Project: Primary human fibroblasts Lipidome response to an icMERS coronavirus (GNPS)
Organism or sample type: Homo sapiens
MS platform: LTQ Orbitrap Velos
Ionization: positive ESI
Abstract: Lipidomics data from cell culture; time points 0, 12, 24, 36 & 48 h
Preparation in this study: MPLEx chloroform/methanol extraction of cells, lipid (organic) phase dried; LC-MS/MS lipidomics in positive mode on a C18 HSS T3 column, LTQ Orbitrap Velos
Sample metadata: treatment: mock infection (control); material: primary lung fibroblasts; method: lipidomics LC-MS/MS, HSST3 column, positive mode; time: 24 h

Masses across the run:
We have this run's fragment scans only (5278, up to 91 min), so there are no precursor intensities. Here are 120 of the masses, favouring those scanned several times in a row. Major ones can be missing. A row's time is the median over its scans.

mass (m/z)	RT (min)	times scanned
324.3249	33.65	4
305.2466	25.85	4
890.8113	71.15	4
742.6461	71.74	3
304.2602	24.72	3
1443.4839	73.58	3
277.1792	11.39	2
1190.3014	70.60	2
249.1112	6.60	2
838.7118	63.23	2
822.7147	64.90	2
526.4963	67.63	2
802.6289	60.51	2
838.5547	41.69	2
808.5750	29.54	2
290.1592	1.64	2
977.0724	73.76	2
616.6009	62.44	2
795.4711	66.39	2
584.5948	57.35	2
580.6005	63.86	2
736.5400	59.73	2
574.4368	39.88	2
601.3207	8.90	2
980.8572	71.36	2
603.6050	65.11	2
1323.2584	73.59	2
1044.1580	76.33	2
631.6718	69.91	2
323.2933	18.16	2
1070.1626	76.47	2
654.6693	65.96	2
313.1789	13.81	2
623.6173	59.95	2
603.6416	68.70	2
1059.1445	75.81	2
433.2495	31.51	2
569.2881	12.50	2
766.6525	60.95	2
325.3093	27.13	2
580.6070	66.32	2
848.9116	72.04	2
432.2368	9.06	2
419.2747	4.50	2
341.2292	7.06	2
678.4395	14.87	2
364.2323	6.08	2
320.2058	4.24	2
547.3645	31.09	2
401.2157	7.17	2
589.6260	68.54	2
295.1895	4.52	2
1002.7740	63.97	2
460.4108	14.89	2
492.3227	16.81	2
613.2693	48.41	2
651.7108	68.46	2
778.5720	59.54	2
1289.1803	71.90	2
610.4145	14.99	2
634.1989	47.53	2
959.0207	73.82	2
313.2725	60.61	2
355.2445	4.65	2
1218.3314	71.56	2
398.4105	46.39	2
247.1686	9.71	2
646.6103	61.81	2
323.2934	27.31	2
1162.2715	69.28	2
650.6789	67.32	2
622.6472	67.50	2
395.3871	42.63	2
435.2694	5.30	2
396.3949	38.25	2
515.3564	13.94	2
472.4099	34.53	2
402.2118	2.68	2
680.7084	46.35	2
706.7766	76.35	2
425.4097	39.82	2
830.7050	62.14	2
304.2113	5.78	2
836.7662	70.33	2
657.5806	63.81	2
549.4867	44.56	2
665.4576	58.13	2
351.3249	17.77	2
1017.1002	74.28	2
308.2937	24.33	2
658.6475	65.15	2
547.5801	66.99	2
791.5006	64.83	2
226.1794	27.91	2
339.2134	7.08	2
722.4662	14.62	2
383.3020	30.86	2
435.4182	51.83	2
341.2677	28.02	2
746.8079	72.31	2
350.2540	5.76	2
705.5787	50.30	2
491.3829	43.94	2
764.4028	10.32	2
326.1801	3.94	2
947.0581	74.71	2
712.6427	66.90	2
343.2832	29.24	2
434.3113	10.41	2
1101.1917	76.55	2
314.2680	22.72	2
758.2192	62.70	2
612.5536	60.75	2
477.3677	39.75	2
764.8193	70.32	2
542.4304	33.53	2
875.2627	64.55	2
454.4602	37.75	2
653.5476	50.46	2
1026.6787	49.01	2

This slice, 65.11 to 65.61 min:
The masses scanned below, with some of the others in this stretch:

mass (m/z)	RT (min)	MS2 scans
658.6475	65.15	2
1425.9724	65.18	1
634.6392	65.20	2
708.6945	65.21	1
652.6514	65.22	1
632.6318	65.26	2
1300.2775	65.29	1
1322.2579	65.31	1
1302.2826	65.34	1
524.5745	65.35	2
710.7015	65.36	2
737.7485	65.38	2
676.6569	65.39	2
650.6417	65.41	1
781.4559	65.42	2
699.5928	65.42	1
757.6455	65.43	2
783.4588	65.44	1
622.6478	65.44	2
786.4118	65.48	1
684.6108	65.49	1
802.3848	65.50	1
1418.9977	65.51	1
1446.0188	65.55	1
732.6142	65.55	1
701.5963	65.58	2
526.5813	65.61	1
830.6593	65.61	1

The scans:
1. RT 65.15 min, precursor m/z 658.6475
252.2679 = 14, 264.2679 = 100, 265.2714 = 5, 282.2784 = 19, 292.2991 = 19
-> ceramide; Cer 18:1;O2/26:1; C44H85NO3; [M+H-H2O]+. Double-bond positions are not determined.
Peak formulas, by exact mass: 252.2679: C17H34N+ | 264.2679: C18H34N+ | 282.2784: C18H36NO+ | 292.2991: C20H38N+

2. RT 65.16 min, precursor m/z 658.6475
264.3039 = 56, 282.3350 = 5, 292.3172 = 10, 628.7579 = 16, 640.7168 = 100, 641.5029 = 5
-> The ion is C44H84NO2+. This scan alone may not settle the call. Much of the strong signal is not assigned to this ion.

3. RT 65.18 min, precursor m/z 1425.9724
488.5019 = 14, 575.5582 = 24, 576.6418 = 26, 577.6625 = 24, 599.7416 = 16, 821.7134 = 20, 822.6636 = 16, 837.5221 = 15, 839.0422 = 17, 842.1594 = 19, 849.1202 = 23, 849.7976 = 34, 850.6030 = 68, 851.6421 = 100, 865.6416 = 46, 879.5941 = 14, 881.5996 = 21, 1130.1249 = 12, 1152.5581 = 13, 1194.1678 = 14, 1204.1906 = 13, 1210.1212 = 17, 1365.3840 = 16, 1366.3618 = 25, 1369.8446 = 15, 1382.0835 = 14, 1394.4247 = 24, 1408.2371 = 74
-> Ion formula probably C79H143O17P2+. Another ion of the same compound would help confirm this. Much of the strong signal is not assigned to this ion.

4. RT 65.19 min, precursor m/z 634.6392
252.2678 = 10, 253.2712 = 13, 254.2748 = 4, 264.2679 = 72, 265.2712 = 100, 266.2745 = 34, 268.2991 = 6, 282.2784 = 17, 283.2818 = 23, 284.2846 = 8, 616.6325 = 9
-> Ion formula probably C42H82NO2+. What was isolated is the M+2 isotope of that ion.

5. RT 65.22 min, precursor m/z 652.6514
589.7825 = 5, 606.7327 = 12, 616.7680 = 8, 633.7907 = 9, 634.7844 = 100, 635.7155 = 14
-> Reads as inorganic or metal-containing ion.

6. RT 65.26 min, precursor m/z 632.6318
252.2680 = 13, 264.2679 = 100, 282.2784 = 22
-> Cer 18:1;O2/24:0, C42H83NO3, [M+H-H2O]+; ceramide by its class-specific fragments. Double-bond positions are not determined.
Peak formulas, by exact mass: 252.2680: C17H34N+ | 264.2679: C18H34N+ | 282.2784: C18H36NO+

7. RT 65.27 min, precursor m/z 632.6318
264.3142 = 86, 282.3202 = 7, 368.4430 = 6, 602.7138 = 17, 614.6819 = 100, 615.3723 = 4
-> The ion is C42H82NO2+. This scan alone may not settle the call. Much of the strong signal is not assigned to this ion.

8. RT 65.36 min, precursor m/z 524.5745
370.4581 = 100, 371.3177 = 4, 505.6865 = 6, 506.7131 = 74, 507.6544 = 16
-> Ion formula probably C35H74NO+.

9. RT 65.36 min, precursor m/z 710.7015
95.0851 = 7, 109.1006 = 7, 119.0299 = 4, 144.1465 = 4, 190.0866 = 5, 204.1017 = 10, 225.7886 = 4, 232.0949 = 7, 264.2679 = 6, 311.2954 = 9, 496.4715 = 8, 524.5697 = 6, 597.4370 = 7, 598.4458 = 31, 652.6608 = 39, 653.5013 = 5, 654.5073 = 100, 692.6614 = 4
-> By mass alone: 109.1006 C8H13+, 95.0851 C7H11+.

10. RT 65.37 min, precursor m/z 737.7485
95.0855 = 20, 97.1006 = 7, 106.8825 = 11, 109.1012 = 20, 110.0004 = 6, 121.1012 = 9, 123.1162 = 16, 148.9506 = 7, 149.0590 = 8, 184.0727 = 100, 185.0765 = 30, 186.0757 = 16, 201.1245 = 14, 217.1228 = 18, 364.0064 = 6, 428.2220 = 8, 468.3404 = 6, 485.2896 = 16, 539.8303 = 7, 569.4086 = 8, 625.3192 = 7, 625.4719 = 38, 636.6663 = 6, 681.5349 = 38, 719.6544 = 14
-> By mass alone: 123.1162 C9H15+, 121.1012 C9H13+, 109.1012 C8H13+, 97.1006 C7H13+, 95.0855 C7H11+.

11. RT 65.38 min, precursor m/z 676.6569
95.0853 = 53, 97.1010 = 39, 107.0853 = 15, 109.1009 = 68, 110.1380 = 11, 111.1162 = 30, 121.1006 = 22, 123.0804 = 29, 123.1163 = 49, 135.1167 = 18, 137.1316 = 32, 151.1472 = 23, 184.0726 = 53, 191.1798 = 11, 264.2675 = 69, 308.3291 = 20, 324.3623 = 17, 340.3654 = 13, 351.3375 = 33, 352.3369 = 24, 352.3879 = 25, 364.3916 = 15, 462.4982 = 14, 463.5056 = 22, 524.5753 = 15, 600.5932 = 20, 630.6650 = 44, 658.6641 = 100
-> By mass alone: 151.1472 C11H19+, 137.1316 C10H17+, 135.1167 C10H15+, 123.1163 C9H15+, 123.0804 C8H11O+, 121.1006 C9H13+, 111.1162 C8H15+, 109.1009 C8H13+, 107.0853 C8H11+, 97.1010 C7H13+, 95.0853 C7H11+.

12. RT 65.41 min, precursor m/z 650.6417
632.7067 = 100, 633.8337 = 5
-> Ion formula probably C42H84NO3+. Much of the strong signal is not assigned to this ion.

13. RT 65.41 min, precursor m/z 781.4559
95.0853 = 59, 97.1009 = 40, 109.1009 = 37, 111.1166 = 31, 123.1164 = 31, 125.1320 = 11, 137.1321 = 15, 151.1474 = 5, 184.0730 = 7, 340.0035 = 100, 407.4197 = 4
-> By mass alone: 137.1321 C10H17+, 125.1320 C9H17+, 123.1164 C9H15+, 111.1166 C8H15+, 109.1009 C8H13+, 97.1009 C7H13+, 95.0853 C7H11+.

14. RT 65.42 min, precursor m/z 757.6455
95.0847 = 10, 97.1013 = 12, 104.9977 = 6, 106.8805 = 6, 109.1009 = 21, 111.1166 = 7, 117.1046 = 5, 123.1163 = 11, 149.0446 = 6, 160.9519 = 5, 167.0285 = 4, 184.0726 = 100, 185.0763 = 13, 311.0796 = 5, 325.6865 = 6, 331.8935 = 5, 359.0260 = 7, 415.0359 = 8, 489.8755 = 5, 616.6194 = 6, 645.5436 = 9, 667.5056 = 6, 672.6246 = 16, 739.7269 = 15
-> By mass alone: 123.1163 C9H15+, 111.1166 C8H15+, 109.1009 C8H13+, 97.1013 C7H13+, 95.0847 C7H11+.

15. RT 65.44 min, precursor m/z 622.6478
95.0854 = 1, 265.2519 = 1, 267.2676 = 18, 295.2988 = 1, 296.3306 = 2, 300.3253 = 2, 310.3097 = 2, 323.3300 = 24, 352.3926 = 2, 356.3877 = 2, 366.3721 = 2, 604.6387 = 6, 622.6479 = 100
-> Ion formula probably C41H84NO2+.
Peak formulas, by exact mass: 95.0854: C7H11+ | 265.2519: C18H33O+ | 267.2676: C18H35O+ | 295.2988: C20H39O+ | 296.3306: C20H42N+ | 300.3253: C19H42NO+ | 310.3097: C20H40NO+ | 323.3300: C22H43O+ | 352.3926: C24H50N+ | 356.3877: C23H50NO+ | 366.3721: C24H48NO+ | 604.6387: C41H82NO+ loss of H2O | 622.6479: precursor

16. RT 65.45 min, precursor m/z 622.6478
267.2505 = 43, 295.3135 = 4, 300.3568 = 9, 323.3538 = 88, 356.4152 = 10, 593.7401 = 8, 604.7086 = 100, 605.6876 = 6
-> Ion formula probably C41H84NO2+. This scan alone may not settle the call.

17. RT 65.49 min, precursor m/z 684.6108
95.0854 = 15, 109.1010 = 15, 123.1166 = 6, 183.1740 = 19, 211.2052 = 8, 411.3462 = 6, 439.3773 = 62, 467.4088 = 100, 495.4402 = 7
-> Lipid: TG 38:0 (C41H78O6, [M+NH4]+).
Peak formulas, by exact mass: 95.0854: C7H11+ | 109.1010: C8H13+ | 123.1166: C9H15+ | 183.1740: C12H23O+ | 211.2052: C14H27O+ | 411.3462: C25H47O4+ | 439.3773: C27H51O4+ | 467.4088: C29H55O4+ | 495.4402: C31H59O4+

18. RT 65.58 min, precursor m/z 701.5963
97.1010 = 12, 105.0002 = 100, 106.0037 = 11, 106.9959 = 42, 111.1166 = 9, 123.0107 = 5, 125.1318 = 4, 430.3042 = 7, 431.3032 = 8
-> By mass alone: 111.1166 C8H15+, 97.1010 C7H13+.

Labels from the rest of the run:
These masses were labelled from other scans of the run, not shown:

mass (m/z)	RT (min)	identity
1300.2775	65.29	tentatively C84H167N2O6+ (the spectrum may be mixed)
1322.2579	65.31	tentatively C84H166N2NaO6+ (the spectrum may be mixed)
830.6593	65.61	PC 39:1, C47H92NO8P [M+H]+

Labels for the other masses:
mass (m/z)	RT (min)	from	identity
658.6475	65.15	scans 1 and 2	Cer 18:1;O2/26:1, C44H85NO3 [M+H-H2O]+
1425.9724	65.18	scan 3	tentatively C79H143O17P2+ (the spectrum may be mixed)
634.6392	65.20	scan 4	perhaps an isotope peak of C42H82NO2+
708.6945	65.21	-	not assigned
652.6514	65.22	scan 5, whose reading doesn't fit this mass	not assigned
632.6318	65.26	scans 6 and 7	Cer 18:1;O2/24:0, C42H83NO3 [M+H-H2O]+
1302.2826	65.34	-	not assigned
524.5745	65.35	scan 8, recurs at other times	tentatively C35H74NO+ (perhaps background, or a peak's tail)
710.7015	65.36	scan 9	not assigned
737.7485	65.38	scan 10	not assigned
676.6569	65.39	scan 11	not assigned
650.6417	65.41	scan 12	tentatively C42H84NO3+ (the spectrum may be mixed)
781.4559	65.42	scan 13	not assigned
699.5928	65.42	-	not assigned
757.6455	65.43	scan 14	not assigned
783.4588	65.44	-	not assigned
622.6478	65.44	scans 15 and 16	tentatively C41H84NO2+
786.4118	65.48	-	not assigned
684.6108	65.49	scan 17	TG 38:0, C41H78O6 [M+NH4]+
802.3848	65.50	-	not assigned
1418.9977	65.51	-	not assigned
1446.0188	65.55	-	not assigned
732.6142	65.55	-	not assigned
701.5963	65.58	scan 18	not assigned
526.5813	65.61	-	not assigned